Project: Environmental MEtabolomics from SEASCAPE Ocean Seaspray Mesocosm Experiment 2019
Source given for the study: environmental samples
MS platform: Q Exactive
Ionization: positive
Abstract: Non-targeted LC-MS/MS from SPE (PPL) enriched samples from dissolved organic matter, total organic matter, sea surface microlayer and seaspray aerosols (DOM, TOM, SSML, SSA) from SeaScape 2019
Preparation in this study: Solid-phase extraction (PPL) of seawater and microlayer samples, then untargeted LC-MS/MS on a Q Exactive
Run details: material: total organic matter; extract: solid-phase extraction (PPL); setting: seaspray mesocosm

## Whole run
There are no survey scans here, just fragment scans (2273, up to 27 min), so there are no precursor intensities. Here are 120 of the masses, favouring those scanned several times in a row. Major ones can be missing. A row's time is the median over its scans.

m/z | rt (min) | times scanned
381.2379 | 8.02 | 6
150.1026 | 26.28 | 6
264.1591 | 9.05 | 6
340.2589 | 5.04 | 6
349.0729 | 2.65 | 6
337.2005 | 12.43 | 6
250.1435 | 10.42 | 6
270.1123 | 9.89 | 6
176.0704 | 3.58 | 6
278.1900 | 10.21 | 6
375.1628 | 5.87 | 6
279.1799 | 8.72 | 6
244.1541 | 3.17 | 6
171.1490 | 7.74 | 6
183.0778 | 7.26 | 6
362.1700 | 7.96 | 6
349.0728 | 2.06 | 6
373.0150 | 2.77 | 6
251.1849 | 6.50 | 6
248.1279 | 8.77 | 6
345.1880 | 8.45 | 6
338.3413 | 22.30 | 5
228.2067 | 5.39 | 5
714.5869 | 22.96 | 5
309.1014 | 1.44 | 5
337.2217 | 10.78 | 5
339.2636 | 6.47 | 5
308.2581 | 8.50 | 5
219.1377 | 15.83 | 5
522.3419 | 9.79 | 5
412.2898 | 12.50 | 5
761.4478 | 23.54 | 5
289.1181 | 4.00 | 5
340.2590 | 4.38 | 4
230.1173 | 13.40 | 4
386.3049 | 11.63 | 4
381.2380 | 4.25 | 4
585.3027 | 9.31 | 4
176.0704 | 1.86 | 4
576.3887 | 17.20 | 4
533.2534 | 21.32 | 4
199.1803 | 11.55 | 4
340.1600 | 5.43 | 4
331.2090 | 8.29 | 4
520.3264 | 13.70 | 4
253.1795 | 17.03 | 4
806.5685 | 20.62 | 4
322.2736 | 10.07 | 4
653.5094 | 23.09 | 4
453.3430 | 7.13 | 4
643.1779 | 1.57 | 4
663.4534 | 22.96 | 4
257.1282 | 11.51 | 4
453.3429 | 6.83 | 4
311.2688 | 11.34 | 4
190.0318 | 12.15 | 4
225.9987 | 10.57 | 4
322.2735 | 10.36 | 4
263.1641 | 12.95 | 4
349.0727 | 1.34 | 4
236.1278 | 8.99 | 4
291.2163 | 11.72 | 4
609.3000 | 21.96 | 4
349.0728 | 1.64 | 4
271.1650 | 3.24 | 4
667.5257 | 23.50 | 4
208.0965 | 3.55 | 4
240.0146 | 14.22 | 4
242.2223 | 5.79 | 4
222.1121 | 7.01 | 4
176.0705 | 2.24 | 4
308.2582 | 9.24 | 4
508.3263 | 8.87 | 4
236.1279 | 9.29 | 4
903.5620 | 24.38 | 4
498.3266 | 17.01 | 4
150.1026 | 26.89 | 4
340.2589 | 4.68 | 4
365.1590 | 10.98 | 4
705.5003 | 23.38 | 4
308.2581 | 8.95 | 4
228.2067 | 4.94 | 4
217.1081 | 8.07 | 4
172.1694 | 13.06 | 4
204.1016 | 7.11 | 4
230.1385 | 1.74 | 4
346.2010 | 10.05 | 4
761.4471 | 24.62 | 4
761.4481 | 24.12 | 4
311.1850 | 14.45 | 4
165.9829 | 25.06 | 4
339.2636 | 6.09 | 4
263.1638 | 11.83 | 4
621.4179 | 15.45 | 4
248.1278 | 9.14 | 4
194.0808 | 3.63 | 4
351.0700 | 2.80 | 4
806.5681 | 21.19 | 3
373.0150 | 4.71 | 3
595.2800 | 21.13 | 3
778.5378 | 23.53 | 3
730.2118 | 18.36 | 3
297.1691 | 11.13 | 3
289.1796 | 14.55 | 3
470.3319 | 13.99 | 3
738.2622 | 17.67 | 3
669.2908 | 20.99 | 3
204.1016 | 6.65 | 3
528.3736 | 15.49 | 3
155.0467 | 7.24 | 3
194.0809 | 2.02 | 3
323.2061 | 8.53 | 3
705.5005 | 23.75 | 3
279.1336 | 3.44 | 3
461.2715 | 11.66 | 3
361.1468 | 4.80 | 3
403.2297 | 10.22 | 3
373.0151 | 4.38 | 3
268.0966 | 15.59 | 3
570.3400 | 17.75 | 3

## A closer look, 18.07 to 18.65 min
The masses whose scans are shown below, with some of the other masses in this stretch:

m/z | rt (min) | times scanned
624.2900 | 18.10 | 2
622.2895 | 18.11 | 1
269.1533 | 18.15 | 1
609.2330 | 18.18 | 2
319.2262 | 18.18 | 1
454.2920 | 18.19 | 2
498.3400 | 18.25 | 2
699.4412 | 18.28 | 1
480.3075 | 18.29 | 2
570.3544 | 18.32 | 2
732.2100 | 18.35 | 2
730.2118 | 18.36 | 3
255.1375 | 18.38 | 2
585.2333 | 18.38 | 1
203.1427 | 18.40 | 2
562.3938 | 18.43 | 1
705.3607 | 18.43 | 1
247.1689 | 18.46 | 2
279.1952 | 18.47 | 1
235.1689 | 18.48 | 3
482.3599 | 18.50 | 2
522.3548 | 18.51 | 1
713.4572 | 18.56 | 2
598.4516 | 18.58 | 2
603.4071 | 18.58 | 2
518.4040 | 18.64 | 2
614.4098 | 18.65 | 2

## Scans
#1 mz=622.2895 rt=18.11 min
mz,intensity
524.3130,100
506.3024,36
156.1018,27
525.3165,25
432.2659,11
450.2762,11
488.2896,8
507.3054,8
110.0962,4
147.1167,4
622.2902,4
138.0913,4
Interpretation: Mass differences fit H3PO4 to 524.3130. Small ions: 156.1018 C8H14NO2+.

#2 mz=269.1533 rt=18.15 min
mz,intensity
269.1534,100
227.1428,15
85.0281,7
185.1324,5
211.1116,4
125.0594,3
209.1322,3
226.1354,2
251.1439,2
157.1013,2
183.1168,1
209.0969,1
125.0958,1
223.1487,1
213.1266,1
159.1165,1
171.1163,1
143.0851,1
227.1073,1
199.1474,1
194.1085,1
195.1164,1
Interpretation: The ion is C18H21O2+. Confidence 0.99.
Peaks:
- 269.1534 precursor
- 227.1428 C16H19O+ (C2H2O lost)
- 227.1073 C15H15O2+ (C3H6 lost)
- 226.1354 C16H18O+•
- 223.1487 C17H19+ (CH2O2 lost)
- 213.1266 C15H17O+ (C3H4O lost)
- 211.1116 C15H15O+ (C3H6O lost)
- 209.1322 C16H17+ (C2H4O2 lost)
- 199.1474 C15H19+ (C3H2O2 lost)
- 195.1164 C15H15+ (C3H6O2 lost)
- 185.1324 C14H17+ (C4H4O2 lost)
- 183.1168 C14H15+ (C4H6O2 lost)
- 171.1163 C13H15+ (C5H6O2 lost)
- 159.1165 C12H15+ (C6H6O2 lost)
- 157.1013 C12H13+ (C6H8O2 lost)
- 143.0851 C11H11+ (C7H10O2 lost)
- 125.0958 C8H13O+ (C10H8O lost)
- 125.0594 C7H9O2+ (C11H12 lost)
- 85.0281 C4H5O2+ (C14H16 lost)

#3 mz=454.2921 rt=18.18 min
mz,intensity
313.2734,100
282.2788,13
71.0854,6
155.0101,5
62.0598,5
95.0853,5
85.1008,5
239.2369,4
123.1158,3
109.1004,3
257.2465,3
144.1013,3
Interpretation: Fragments are those of a lysophosphatidylethanolamine. Mass fits LPE 16:0, C21H44NO7P, as [M+H]+. Branching and the place of the chain on the backbone are not determined.
Peaks:
- 313.2734 C19H37O3+ (C2H8NO4P lost)
- 282.2788 C18H36NO+ (C3H9O6P lost)
- 239.2369 C16H31O+
- 155.0101 C3H8O5P+
- 95.0853 C7H11+
- 85.1008 C6H13+
- 71.0854 C5H11+
- 62.0598 C2H8NO+

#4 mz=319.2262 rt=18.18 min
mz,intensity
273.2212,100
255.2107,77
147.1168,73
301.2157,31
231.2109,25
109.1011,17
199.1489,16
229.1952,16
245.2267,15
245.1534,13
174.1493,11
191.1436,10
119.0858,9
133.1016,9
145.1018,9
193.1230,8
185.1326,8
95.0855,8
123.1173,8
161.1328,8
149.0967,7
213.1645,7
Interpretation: Ion C20H31O3+, likely [M+H]+ of C20H30O3; structure open. Confidence 0.90. Likely class: Prenol lipids.
Peaks:
- 301.2157 C20H29O2+ (H2O lost)
- 273.2212 C19H29O+ (CH2O2 lost)
- 255.2107 C19H27+ (CH2O2 + H2O lost)
- 245.2267 C18H29+ (C2H2O3 lost)
- 245.1534 C16H21O2+ (C4H10O lost)
- 231.2109 C17H27+ (C3H4O3 lost)
- 229.1952 C17H25+ (C3H6O3 lost)
- 213.1645 C16H21+ (C4H10O3 lost)
- 199.1489 C15H19+ (C5H12O3 lost)
- 193.1230 C12H17O2+ (C8H14O lost)
- 191.1436 C13H19O+ (C7H12O2 lost)
- 185.1326 C14H17+ (C6H14O3 lost)
- 161.1328 C12H17+ (C8H14O3 lost)
- 149.0967 C10H13O+ (C10H18O2 lost)
- 147.1168 C11H15+ (C9H16O3 lost)
- 145.1018 C11H13+ (C9H18O3 lost)
- 133.1016 C10H13+ (C10H18O3 lost)
- 123.1173 C9H15+ (C11H16O3 lost)
- 119.0858 C9H11+
- 109.1011 C8H13+
- 95.0855 C7H11+

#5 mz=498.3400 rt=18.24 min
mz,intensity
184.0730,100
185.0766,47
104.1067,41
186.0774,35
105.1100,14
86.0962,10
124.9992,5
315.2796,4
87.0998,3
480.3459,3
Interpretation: Small ions: 104.1067 C5H14NO+, 86.0962 C5H12N+. Possible markers: 104.1067 (choline).

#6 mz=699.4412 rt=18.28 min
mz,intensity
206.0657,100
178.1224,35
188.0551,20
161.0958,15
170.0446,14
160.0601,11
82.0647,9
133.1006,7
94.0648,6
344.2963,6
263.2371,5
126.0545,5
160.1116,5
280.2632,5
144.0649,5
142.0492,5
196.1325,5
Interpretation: Small ions: 170.0446 C7H8NO4+, 160.1116 C11H14N+, 160.0601 C6H10NO4+, 144.0649 C6H10NO3+, 142.0492 C6H8NO3+, 133.1006 C10H13+, 126.0545 C6H8NO2+, 94.0648 C6H8N+, 82.0647 C5H8N+.

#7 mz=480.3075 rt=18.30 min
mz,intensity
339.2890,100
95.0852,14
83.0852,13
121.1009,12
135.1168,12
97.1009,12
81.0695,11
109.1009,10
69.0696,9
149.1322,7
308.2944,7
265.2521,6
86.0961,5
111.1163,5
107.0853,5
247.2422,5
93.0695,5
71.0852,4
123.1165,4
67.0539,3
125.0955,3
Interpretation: lysophosphatidylethanolamine; LPE 18:1; C23H46NO7P; [M+H]+. The chain is known only by its carbons and double bonds.
Peaks:
- 339.2890 C21H39O3+ (C2H8NO4P lost)
- 308.2944 C20H38NO+ (C3H9O6P lost)
- 265.2521 C18H33O+
- 247.2422 C18H31+
- 149.1322 C11H17+
- 135.1168 C10H15+
- 121.1009 C9H13+
- 111.1163 C8H15+
- 109.1009 C8H13+
- 107.0853 C8H11+
- 97.1009 C7H13+
- 95.0852 C7H11+
- 93.0695 C7H9+
- 83.0852 C6H11+
- 81.0695 C6H9+
- 69.0696 C5H9+

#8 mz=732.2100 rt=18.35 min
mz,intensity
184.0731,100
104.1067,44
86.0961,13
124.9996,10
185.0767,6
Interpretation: Small ions: 104.1067 C5H14NO+, 86.0961 C5H12N+. Possible markers: 104.1067 (choline).

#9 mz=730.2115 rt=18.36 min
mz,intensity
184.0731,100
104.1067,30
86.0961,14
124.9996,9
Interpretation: Formula candidates: C36H37NNaO14+ 0.10. Small ions: 104.1067 C5H14NO+, 86.0961 C5H12N+. Possible markers: 104.1067 (choline).

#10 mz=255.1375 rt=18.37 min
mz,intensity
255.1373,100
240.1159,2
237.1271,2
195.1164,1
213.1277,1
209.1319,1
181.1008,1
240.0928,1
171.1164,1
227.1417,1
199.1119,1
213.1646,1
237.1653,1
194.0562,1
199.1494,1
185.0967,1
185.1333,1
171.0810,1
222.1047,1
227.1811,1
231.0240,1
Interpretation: The ion is C17H19O2+. Confidence 1.00.
Peaks:
- 255.1373 precursor
- 237.1271 C17H17O+ (H2O lost)
- 222.1047 C16H14O+•
- 213.1277 C15H17O+ (C2H2O lost)
- 209.1319 C16H17+ (CH2O2 lost)
- 199.1119 C14H15O+ (C3H4O lost)
- 195.1164 C15H15+ (C2H4O2 lost)
- 185.1333 C14H17+ (C3H2O2 lost)
- 185.0967 C13H13O+ (C4H6O lost)
- 181.1008 C14H13+ (C3H6O2 lost)
- 171.1164 C13H15+ (C4H4O2 lost)
- 171.0810 C12H11O+ (C5H8O lost)

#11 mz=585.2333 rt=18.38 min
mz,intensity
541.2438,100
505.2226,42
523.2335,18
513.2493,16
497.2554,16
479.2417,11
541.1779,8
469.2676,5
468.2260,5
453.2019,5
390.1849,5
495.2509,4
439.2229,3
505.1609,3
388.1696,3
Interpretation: Ion C32H33N4O7+, likely [M+H]+ of C32H32N4O7; structure open. Confidence 0.80.
Peaks:
- 541.2438 C31H33N4O5+ (CO2 lost)
- 523.2335 C31H31N4O4+ (CH2O3 lost)
- 513.2493 C30H33N4O4+ (C2O3 lost)
- 497.2554 C30H33N4O3+ (C2O4 lost)
- 453.2019 C25H29N2O6+ (C7H4N2O lost)
- 390.1849 C28H24NO+ (C4H9N3O6 lost)

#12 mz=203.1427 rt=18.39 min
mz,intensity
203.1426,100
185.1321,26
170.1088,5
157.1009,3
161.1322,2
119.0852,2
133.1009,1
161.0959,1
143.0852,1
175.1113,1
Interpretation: The ion is C14H19O+. Confidence 1.00.
Peaks:
- 203.1426 precursor
- 185.1321 C14H17+ (H2O lost)
- 170.1088 C13H14+•
- 161.1322 C12H17+ (C2H2O lost)
- 157.1009 C12H13+ (C2H6O lost)
- 133.1009 C10H13+ (C4H6O lost)
- 119.0852 C9H11+ (C5H8O lost)

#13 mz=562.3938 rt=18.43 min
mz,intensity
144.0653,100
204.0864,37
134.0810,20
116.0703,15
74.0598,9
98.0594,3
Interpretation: Formula candidates: C29H56NO9+ 0.84. Assuming C29H56NO9+: peaks explained: 204.0864 C8H14NO5+, 144.0653 C6H10NO3+, 134.0810 C5H12NO3+, 116.0703 C5H10NO2+, 74.0598 C3H8NO+.

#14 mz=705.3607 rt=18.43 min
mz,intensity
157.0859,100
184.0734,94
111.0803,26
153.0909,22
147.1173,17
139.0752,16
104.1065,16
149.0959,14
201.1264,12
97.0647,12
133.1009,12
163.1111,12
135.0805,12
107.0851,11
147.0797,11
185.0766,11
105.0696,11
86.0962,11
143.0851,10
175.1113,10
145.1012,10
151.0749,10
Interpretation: Small ions: 157.0859 C8H13O3+, 153.0909 C9H13O2+, 149.0959 C10H13O+, 145.1012 C11H13+, 143.0851 C11H11+, 135.0805 C9H11O+, 133.1009 C10H13+, 111.0803 C7H11O+, 107.0851 C8H11+, 105.0696 C8H9+, 104.1065 C5H14NO+, 97.0647 C6H9O+, 86.0962 C5H12N+. Possible markers: 104.1065 (choline).

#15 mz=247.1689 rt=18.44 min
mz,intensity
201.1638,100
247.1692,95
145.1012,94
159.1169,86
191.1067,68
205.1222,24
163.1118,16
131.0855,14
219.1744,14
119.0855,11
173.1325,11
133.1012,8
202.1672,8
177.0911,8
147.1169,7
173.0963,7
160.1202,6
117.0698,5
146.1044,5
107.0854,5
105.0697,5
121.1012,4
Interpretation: The ion is C16H23O2+. Confidence 1.00.
Peaks:
- 247.1692 precursor
- 219.1744 C15H23O+ (CO lost)
- 205.1222 C13H17O2+ (C3H6 lost)
- 201.1638 C15H21+ (CH2O2 lost)
- 191.1067 C12H15O2+ (C4H8 lost)
- 177.0911 C11H13O2+ (C5H10 lost)
- 173.1325 C13H17+ (C3H6O2 lost)
- 173.0963 C12H13O+ (C4H10O lost)
- 163.1118 C11H15O+ (C5H8O lost)
- 159.1169 C12H15+ (C4H8O2 lost)
- 147.1169 C11H15+ (C5H8O2 lost)
- 145.1012 C11H13+ (C5H10O2 lost)
- 133.1012 C10H13+ (C6H10O2 lost)
- 131.0855 C10H11+ (C6H12O2 lost)
- 121.1012 C9H13+ (C7H10O2 lost)
- 119.0855 C9H11+ (C7H12O2 lost)
- 117.0698 C9H9+ (C7H14O2 lost)
- 107.0854 C8H11+ (C8H12O2 lost)
- 105.0697 C8H9+ (C8H14O2 lost)

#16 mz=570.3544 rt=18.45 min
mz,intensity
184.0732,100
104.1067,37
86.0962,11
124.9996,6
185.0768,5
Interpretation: lysophosphatidylcholine; LPC 22:5; C30H52NO7P; [M+H]+.
Peaks:
- 184.0732 C5H15NO4P+
- 124.9996 C2H6O4P+
- 104.1067 C5H14NO+
- 86.0962 C5H12N+

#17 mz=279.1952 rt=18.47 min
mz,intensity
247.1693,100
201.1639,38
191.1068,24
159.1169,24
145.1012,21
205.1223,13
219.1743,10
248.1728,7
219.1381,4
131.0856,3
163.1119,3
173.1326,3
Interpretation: The ion is C17H27O3+. Confidence 1.00.
Peaks:
- 247.1693 C16H23O2+ (CH4O lost)
- 219.1743 C15H23O+ (C2H4O2 lost)
- 219.1381 C14H19O2+ (C3H8O lost)
- 205.1223 C13H17O2+ (C4H10O lost)
- 201.1639 C15H21+ (C2H6O3 lost)
- 191.1068 C12H15O2+ (C5H12O lost)
- 159.1169 C12H15+ (C5H12O3 lost)
- 145.1012 C11H13+ (C6H14O3 lost)

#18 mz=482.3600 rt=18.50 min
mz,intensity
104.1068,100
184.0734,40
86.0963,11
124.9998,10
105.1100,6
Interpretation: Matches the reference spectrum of LPC O-16:0: C24H52NO6P, ion [M+H]+. Branching and the place of the chain on the backbone are not determined.
Peaks:
- 184.0734 C5H15NO4P+
- 124.9998 C2H6O4P+
- 104.1068 C5H14NO+
- 86.0963 C5H12N+

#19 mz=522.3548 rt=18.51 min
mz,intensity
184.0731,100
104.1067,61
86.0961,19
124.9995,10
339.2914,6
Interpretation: Fragments are those of a lysophosphatidylcholine. Mass fits LPC 18:1, C26H52NO7P, as [M+H]+. The chain is known only by its carbons and double bonds.
Peaks:
- 184.0731 C5H15NO4P+
- 124.9995 C2H6O4P+
- 104.1067 C5H14NO+
- 86.0961 C5H12N+

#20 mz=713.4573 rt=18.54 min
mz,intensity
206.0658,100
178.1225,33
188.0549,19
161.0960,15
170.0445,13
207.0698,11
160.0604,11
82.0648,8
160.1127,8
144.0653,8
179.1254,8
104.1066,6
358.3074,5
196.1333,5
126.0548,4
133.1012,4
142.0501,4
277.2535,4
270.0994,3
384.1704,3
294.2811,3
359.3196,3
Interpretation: Best ion formula, uncertain: C37H65N2O11+. Confidence 0.79.
Peaks:
- 206.0658 C7H12NO6+
- 196.1333 C11H18NO2+
- 188.0549 C7H10NO5+
- 178.1225 C11H16NO+
- 170.0445 C7H8NO4+
- 161.0960 C11H13O+
- 160.1127 C11H14N+
- 160.0604 C6H10NO4+
- 144.0653 C6H10NO3+
- 142.0501 C6H8NO3+
- 133.1012 C10H13+
- 126.0548 C6H8NO2+
- 104.1066 C5H14NO+
- 82.0648 C5H8N+

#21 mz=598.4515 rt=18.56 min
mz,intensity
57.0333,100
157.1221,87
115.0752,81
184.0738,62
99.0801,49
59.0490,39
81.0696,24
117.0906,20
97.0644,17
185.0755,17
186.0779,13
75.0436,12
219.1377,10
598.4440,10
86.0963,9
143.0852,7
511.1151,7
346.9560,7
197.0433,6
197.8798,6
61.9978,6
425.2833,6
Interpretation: Small ions: 157.1221 C9H17O2+, 143.0852 C11H11+, 117.0906 C6H13O2+, 115.0752 C6H11O2+, 99.0801 C6H11O+, 97.0644 C6H9O+, 86.0963 C5H12N+, 81.0696 C6H9+, 75.0436 C3H7O2+, 59.0490 C3H7O+, 57.0333 C3H5O+.

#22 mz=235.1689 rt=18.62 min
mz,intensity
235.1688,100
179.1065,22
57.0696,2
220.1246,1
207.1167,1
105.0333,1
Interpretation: The ion is C15H23O2+. Confidence 1.00.
Peaks:
- 235.1688 precursor
- 179.1065 C11H15O2+ (C4H8 lost)
- 57.0696 C4H9+ (C11H14O2 lost)

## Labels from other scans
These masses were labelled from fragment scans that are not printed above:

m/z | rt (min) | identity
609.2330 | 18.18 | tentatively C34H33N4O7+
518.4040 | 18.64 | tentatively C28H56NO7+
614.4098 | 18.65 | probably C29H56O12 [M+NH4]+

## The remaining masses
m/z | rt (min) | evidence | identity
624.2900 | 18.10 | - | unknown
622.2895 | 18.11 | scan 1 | unknown
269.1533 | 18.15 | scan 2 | C18H21O2+
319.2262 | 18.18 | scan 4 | probably C20H30O3 [M+H]+
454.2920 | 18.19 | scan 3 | LPE 16:0, C21H44NO7P [M+H]+
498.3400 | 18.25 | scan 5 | unknown
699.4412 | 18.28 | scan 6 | unknown
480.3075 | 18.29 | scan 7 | LPE 18:1, C23H46NO7P [M+H]+
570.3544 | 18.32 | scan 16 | LPC 22:5, C30H52NO7P [M+H]+
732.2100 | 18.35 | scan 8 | unknown
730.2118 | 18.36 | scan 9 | unknown
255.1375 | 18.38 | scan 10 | C17H19O2+
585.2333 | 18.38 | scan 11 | probably C32H32N4O7 [M+H]+
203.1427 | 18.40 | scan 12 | C14H19O+
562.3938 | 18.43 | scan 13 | unknown
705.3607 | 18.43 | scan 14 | unknown
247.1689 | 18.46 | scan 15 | C16H23O2+
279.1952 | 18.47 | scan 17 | C17H27O3+
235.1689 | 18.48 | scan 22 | C15H23O2+
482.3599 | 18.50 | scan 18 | putatively LPC O-16:0, C24H52NO6P [M+H]+
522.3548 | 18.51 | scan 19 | LPC 18:1, C26H52NO7P [M+H]+
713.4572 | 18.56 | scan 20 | tentatively C37H65N2O11+
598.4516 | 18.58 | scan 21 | unknown
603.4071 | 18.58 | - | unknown